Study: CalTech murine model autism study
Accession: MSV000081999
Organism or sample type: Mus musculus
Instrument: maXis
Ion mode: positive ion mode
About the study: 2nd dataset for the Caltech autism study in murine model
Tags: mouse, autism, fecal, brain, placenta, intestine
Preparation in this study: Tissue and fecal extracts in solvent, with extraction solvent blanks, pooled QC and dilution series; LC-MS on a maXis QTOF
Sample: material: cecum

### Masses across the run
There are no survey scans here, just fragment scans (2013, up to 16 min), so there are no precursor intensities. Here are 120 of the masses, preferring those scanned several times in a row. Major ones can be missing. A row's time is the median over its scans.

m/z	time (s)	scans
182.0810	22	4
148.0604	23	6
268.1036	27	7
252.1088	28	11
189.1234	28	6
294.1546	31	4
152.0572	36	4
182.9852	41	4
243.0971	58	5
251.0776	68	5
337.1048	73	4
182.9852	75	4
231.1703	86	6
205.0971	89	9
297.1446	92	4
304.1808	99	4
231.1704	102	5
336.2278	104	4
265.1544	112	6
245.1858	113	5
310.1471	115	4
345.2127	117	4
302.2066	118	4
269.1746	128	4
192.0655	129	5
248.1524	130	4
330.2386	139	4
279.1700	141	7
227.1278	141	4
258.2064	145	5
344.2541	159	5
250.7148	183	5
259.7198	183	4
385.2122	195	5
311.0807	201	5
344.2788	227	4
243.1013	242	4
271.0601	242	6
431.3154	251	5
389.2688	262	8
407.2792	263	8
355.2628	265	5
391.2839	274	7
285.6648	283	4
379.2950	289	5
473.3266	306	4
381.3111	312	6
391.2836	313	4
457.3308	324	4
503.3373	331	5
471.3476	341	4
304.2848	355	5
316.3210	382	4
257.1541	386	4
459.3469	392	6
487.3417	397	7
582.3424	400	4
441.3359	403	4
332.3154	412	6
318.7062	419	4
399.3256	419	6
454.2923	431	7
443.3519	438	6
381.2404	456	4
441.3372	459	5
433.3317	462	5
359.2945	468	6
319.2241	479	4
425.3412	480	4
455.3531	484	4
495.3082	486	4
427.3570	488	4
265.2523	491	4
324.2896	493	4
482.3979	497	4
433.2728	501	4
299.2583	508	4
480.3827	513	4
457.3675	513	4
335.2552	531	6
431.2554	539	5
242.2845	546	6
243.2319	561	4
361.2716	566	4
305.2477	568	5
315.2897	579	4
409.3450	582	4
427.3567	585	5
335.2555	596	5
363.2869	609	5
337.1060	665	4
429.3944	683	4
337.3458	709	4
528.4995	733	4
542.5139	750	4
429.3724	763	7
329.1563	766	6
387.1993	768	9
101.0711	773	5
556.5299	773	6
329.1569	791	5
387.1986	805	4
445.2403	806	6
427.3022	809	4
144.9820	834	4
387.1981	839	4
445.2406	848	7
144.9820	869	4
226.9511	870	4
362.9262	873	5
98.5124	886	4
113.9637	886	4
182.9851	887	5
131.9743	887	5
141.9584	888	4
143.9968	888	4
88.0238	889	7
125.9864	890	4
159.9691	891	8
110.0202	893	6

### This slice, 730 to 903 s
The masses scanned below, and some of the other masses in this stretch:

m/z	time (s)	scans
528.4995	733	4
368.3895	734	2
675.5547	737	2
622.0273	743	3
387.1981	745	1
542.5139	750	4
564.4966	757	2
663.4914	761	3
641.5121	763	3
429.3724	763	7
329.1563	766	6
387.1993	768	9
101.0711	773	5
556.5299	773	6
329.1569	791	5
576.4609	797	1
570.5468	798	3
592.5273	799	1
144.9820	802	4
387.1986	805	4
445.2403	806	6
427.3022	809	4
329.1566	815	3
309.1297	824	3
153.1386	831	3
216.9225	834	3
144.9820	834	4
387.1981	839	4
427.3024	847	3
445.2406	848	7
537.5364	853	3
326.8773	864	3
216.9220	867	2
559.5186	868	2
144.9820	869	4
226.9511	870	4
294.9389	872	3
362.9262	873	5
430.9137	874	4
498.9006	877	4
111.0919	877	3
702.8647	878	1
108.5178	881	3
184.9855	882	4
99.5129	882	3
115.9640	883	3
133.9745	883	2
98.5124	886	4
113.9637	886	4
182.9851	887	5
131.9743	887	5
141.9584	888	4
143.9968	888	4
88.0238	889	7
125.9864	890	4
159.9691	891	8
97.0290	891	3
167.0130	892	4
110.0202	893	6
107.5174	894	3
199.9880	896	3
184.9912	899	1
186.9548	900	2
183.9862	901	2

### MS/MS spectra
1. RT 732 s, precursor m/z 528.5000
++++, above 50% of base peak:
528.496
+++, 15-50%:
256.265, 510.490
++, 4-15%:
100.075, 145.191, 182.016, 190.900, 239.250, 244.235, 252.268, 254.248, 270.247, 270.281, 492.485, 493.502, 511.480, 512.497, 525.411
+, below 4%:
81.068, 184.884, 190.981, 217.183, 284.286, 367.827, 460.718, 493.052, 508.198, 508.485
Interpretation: Ion formula probably C32H66NO4+.
Assigned peaks: 528.496 precursor; 510.490 C32H64NO3+; 270.281 C17H36NO+; 256.265 C16H34NO+; 254.248 C16H32NO+; 252.268 C17H34N+; 100.075 C5H10NO+

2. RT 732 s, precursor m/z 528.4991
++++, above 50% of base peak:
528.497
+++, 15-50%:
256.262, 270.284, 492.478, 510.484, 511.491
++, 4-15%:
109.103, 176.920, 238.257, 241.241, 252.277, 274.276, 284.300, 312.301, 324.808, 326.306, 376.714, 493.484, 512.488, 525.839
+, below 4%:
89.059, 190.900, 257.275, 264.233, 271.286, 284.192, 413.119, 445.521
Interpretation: Likely formula C32H65NO4 ([M+H]+, ion C32H66NO4+).
Assigned peaks: 528.497 precursor; 510.484 C32H64NO3+; 492.478 C32H62NO2+; 326.306 C20H40NO2+; 264.233 C17H30NO+; 256.262 C16H34NO+

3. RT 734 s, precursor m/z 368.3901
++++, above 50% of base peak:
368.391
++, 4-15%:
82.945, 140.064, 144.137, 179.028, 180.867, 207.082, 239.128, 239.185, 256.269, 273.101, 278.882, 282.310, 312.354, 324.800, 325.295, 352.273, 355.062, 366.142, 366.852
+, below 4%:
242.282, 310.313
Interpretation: Ion formula probably C24H50NO+. This scan alone may not settle the call.

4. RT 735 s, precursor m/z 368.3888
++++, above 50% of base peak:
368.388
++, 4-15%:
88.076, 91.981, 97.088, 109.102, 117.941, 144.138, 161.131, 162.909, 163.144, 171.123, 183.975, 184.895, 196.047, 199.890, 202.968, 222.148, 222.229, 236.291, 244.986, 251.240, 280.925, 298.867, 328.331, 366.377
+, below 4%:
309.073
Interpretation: Ion formula probably C24H50NO+. This scan alone may not settle the call.

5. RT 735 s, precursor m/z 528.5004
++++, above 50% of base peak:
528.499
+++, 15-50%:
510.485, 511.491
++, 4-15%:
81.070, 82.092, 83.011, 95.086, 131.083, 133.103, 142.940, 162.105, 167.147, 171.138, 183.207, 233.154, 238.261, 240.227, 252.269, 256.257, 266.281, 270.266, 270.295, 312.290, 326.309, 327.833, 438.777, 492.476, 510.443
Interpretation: Ion formula probably C32H66NO4+.

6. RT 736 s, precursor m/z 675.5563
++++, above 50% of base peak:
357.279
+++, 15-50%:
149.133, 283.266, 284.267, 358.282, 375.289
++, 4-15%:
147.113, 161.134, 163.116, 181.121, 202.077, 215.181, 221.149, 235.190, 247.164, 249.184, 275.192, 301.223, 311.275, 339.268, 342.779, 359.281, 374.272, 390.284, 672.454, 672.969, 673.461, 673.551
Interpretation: Ion formula probably C42H75O6+.
Assigned peaks: 375.289 C24H39O3+; 357.279 C24H37O2+; 339.268 C24H35O+; 311.275 C23H35+; 249.184 C16H25O2+; 235.190 C12H27O4+; 181.121 C11H17O2+; 149.133 C11H17+

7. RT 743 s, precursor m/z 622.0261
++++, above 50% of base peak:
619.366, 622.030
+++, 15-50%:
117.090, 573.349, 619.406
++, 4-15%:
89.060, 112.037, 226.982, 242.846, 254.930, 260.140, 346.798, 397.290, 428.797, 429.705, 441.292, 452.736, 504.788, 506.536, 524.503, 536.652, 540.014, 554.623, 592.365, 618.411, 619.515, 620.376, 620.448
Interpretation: Low-mass fragments fit 89.060 C4H9O2+. Possible markers: 89.060 (polyethylene glycol unit). Formula: undetermined. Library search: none.

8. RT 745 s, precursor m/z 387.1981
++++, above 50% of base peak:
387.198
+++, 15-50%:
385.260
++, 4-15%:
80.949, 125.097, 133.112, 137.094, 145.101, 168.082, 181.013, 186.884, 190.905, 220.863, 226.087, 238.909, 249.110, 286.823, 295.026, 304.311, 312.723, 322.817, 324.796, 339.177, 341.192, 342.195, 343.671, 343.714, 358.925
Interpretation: Losses from the precursor: CH2O2 to 341.192. Low-mass fragments fit 145.101 C11H13+, 125.097 C8H13O+. Formula: undetermined. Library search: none.

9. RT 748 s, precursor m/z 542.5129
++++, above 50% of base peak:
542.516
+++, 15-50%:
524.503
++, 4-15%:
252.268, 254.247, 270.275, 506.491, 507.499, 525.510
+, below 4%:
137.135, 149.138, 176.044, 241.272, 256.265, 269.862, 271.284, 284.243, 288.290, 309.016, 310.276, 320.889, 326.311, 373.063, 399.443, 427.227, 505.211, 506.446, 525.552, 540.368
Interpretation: Probably Cer 33:0;O3, C33H67NO4, as [M+H]+.
Assigned peaks: 542.516 precursor; 524.503 C33H66NO3+; 506.491 C33H64NO2+; 288.290 C17H38NO2+; 256.265 C16H34NO+; 254.247 C16H32NO+; 252.268 C17H34N+

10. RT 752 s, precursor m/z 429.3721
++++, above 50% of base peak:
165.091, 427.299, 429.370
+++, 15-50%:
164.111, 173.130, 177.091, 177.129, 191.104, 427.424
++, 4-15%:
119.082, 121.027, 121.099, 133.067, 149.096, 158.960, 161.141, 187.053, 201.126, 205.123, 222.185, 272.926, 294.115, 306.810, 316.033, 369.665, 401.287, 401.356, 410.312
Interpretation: Ion formula probably C29H49O2+.

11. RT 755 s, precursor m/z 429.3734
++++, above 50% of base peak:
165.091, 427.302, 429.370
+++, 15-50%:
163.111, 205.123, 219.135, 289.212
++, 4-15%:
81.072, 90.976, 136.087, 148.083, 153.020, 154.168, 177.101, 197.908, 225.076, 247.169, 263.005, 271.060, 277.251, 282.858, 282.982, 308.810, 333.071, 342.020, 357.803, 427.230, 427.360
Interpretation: Ion formula probably C29H49O2+. Much of the strong signal is not assigned to this ion.

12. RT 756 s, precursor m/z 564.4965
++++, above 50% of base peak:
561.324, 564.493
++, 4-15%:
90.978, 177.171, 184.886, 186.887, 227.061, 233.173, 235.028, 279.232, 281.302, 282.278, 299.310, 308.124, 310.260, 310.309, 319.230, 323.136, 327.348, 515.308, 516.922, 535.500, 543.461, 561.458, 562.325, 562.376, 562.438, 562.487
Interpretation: Ion formula probably C33H67NNaO4+. This ion alone may not settle the call.

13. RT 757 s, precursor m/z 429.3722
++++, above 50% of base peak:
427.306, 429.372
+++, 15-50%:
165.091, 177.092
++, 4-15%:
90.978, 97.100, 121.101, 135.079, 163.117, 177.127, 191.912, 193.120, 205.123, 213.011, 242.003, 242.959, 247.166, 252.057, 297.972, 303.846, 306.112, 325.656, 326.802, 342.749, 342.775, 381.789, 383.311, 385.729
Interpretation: Ion formula probably C29H49O2+.

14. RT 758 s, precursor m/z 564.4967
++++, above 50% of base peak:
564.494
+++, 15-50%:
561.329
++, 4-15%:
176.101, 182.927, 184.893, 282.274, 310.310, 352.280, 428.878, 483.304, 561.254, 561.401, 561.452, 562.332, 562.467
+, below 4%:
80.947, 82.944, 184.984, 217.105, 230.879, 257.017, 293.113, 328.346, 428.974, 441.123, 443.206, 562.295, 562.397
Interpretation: Ion formula probably C33H67NNaO4+. This ion alone may not settle the call.

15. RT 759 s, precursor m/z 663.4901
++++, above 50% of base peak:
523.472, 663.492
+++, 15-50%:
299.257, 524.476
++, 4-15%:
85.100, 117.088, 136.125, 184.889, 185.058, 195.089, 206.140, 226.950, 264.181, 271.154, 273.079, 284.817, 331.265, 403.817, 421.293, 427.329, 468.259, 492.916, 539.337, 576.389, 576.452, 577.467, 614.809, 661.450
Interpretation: Ion formula probably C36H68N2NaO7+. This ion alone may not settle the call.
Assigned peaks: 663.492 precursor; 576.389 C31H55NNaO7+; 427.329 C25H44N2NaO2+; 331.265 C22H35O2+; 299.257 C18H35O3+; 271.154 C14H23O5+; 264.181 C12H26NO5+; 206.140 C9H20NO4+; 85.100 C6H13+

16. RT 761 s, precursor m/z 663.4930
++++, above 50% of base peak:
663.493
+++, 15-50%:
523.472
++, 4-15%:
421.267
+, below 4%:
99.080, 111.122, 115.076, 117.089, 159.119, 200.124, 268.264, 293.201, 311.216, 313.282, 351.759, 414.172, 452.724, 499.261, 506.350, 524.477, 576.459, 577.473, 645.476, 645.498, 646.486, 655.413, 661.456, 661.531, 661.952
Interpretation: Tentatively CCCCCCCCCCCCCCCCCC(=O)OC(CCCCCC)CCCCCC(=O)NCC(=O)NC(CO)C(=O)O or a related isomer (C36H68N2O7, [M+Na]+). Class: Carboxylic acids and derivatives. This ion alone may not settle the call.
Assigned peaks: 663.493 precursor; 645.476 C36H66N2NaO6+; 421.267 C21H38N2NaO5+; 313.282 C18H37N2O2+; 311.216 C13H31N2O6+; 293.201 C20H25N2+; 268.264 C17H34NO+; 200.124 C8H19NNaO3+; 115.076 C6H11O2+; 99.080 C6H11O+

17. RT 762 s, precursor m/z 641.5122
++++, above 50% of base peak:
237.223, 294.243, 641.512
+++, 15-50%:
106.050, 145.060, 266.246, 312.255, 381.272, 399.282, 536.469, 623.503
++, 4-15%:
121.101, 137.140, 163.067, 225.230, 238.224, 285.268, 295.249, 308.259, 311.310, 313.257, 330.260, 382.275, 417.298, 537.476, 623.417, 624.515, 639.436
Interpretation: Elutes with scan 16, and together they fit one molecule, C36H68N2O7, as [M+Na]+ there and [M+H]+ here. The ion is then C36H69N2O7+.
Assigned peaks: 641.512 precursor; 623.503 C36H67N2O6+; 536.469 C33H62NO4+; 417.298 C21H41N2O6+; 399.282 C21H39N2O5+; 381.272 C21H37N2O4+; 308.259 C19H34NO2+; 294.243 C18H32NO2+; 266.246 C17H32NO+; 225.230 C14H29N2+; 145.060 C5H9N2O3+; 121.101 C9H13+; 106.050 C3H8NO3+
Candidates for C36H68N2O7 [M+H]+, with the chance of each: Topostin D (D640), CCCCCCCCCCCCCC(CC(=O)NCC(=O)NC(CO)C(=O)O)OC(=O)CCCCCCCCCCCC(C)C: 14%; CC(C)CCCCCCCCCCCC(=O)OC(CCCCCCCCCCC(C)C)CC(=O)NCC(=O)NC(CO)C(=O)O: 14%; NAGlySer 15:0/16:0, CCCCCCCCCCCCCCC(=O)OC(CCCCCCCC)CCCCCCC(=O)NCC(=O)NC(CO)C(=O)O: 4%; none of these: 68%

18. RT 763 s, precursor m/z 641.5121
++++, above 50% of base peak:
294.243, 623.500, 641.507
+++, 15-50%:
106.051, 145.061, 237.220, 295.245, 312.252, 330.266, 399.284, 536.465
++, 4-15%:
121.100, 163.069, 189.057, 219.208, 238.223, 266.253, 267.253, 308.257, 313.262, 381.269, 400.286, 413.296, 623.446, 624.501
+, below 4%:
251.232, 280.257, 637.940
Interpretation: Comes out with scan 16, and together they fit one molecule, C36H68N2O7, as [M+Na]+ there and [M+H]+ here. The ion is then C36H69N2O7+.
Assigned peaks: 641.507 precursor; 623.500 C36H67N2O6+; 536.465 C33H62NO4+; 399.284 C21H39N2O5+; 313.262 C21H33N2+; 312.252 C18H34NO3+; 308.257 C19H34NO2+; 294.243 C18H32NO2+; 237.220 C16H29O+; 145.061 C5H9N2O3+; 121.100 C9H13+; 106.051 C3H8NO3+
Candidates for C36H68N2O7 [M+H]+, with the chance of each: Topostin D (D640), CCCCCCCCCCCCCC(CC(=O)NCC(=O)NC(CO)C(=O)O)OC(=O)CCCCCCCCCCCC(C)C: 14%; CC(C)CCCCCCCCCCCC(=O)OC(CCCCCCCCCCC(C)C)CC(=O)NCC(=O)NC(CO)C(=O)O: 14%; NAGlySer 15:0/16:0, CCCCCCCCCCCCCCC(=O)OC(CCCCCCCC)CCCCCCC(=O)NCC(=O)NC(CO)C(=O)O: 4%; none of these: 68%

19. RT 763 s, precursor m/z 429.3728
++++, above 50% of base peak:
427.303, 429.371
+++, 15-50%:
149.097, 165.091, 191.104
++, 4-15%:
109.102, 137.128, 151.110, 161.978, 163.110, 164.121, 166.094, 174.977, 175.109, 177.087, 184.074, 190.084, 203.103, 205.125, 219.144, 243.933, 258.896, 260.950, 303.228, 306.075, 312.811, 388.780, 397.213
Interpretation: Ion formula probably C29H49O2+.

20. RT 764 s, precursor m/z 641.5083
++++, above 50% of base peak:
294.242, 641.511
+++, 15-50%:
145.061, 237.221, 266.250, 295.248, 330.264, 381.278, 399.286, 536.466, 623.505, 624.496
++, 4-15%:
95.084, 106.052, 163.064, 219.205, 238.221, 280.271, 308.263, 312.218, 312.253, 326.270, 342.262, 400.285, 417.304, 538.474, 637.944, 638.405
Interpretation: Elutes with scan 16, and together they fit one molecule, C36H68N2O7, as [M+Na]+ there and [M+H]+ here. That would make the ion C36H69N2O7+.
Assigned peaks: 641.511 precursor; 536.466 C33H62NO4+; 399.286 C21H39N2O5+; 342.262 C19H36NO4+; 330.264 C18H36NO4+; 326.270 C19H36NO3+; 312.253 C18H34NO3+; 294.242 C18H32NO2+; 237.221 C16H29O+; 219.205 C11H27N2O2+; 145.061 C5H9N2O3+
Candidates for C36H68N2O7 [M+H]+, with the chance of each: Topostin D (D640), CCCCCCCCCCCCCC(CC(=O)NCC(=O)NC(CO)C(=O)O)OC(=O)CCCCCCCCCCCC(C)C: 14%; CC(C)CCCCCCCCCCCC(=O)OC(CCCCCCCCCCC(C)C)CC(=O)NCC(=O)NC(CO)C(=O)O: 14%; NAGlySer 15:0/16:0, CCCCCCCCCCCCCCC(=O)OC(CCCCCCCC)CCCCCCC(=O)NCC(=O)NC(CO)C(=O)O: 4%; none of these: 68%

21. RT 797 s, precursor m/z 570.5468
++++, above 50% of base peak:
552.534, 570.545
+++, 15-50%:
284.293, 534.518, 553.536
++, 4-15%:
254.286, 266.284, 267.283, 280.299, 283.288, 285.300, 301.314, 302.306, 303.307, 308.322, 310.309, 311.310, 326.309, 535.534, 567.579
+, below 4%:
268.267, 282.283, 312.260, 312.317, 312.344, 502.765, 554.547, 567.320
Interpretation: [M+H]+ of Cer 35:0;O3, C35H71NO4.
Assigned peaks: 570.545 precursor; 552.534 C35H70NO3+; 310.309 C20H40NO+; 302.306 C18H40NO2+; 284.293 C18H38NO+; 280.299 C19H38N+; 266.284 C18H36N+; 254.286 C17H36N+

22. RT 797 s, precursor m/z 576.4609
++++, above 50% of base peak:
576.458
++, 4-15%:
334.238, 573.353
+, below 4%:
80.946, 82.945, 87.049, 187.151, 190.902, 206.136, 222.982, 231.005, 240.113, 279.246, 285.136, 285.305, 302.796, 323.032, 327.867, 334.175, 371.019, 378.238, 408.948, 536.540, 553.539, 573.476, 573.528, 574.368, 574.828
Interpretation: Ion formula probably C33H63NNaO5+. This ion alone may not settle the call.

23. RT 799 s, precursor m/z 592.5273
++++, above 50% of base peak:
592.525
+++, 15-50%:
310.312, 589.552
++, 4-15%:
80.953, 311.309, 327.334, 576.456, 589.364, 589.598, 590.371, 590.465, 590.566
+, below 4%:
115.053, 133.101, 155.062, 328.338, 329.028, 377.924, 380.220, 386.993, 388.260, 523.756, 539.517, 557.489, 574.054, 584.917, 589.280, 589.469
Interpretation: Comes out with scan 21, and the two masses fit one molecule, C35H71NO4, as [M+H]+ there and [M+Na]+ here. The ion is then C35H71NNaO4+.

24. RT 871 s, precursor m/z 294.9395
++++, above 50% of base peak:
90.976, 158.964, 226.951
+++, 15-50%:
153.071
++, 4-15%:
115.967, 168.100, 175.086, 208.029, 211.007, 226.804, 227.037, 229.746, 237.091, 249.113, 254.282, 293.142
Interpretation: Likely salt cluster ion.

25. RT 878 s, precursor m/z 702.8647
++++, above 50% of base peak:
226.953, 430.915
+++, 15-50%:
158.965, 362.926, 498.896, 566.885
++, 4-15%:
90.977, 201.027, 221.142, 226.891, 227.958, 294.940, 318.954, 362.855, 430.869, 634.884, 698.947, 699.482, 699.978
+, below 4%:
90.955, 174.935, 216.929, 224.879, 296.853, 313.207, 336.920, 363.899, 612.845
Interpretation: Likely salt cluster ion.

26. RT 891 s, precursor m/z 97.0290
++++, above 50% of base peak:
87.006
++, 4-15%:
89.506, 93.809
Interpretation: Ion formula probably C5H5O2+. This scan alone may not settle the call.

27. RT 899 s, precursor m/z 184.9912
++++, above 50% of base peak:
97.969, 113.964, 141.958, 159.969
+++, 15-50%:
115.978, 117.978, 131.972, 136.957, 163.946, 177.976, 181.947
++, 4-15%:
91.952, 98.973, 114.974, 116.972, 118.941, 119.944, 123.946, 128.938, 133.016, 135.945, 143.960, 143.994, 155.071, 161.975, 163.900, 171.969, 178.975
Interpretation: Likely inorganic or metal-containing ion.

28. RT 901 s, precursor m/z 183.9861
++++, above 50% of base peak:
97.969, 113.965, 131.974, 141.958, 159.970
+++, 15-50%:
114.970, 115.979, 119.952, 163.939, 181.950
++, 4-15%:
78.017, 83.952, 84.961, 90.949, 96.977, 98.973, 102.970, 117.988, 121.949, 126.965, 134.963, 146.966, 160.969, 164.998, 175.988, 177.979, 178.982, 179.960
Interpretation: Likely inorganic or metal-containing ion.

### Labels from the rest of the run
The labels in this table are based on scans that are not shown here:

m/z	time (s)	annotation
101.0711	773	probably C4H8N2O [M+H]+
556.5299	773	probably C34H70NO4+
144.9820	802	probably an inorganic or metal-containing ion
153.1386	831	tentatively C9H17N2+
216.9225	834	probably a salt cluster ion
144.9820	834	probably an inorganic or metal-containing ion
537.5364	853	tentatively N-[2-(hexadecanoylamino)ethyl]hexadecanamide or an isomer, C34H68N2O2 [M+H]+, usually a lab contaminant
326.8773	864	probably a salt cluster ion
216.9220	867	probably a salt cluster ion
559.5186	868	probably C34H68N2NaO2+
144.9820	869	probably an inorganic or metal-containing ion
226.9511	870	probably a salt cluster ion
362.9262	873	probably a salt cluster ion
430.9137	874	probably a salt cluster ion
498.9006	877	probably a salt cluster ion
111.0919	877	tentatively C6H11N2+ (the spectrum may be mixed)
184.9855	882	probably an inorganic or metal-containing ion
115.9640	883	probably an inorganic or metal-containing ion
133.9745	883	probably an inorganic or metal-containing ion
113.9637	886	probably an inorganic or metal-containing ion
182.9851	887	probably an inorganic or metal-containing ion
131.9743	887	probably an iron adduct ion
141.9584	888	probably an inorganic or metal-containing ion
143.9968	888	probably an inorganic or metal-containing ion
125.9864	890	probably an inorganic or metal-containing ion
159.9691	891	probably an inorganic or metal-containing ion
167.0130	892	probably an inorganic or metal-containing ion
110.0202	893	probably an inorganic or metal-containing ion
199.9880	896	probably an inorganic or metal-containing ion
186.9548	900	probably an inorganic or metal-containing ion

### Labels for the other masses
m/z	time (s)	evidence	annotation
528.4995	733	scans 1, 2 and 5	probably C32H65NO4 [M+H]+
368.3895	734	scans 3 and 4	tentatively C24H50NO+
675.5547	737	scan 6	tentatively C42H75O6+
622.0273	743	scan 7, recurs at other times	unassigned (perhaps background, or a peak's tail)
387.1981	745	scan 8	unassigned
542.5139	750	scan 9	likely Cer 33:0;O3, C33H67NO4 [M+H]+
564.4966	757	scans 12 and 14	tentatively C33H67NNaO4+
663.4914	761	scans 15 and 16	tentatively CCCCCCCCCCCCCCCCCC(=O)OC(CCCCCC)CCCCCC(=O)NCC(=O)NC(CO)C(=O)O or an isomer, C36H68N2O7 [M+Na]+
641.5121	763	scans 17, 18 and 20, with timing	probably [M+H]+ of the molecule that gives 663.4914 (C36H68N2O7)
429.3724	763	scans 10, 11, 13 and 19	tentatively C29H49O2+
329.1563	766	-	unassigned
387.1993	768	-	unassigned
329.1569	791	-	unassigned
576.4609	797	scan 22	tentatively C33H63NNaO5+
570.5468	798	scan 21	Cer 35:0;O3, C35H71NO4 [M+H]+
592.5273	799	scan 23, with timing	probably [M+Na]+ of the molecule that gives 570.5468 (Cer 35:0;O3)
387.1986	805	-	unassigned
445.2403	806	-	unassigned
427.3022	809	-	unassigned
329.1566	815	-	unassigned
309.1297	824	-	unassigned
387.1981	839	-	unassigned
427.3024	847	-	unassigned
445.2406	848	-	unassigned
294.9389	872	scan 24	probably a salt cluster ion
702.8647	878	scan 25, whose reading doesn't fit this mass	unassigned
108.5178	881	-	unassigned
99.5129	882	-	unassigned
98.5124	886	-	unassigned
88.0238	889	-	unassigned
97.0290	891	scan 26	tentatively C5H5O2+
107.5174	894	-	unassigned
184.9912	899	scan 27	probably an inorganic or metal-containing ion
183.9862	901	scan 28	probably an inorganic or metal-containing ion

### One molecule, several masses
- At 761 s, 2 masses probably come from one molecule, tentatively CCCCCCCCCCCCCCCCCC(=O)OC(CCCCCC)CCCCCC(=O)NCC(=O)NC(CO)C(=O)O or an isomer (C36H68N2O7): 663.4914 [M+Na]+ and 641.5121 [M+H]+.
- At 798 s, 2 masses probably come from one molecule, Cer 35:0;O3 (C35H71NO4): 570.5468 [M+H]+ and 592.5273 [M+Na]+.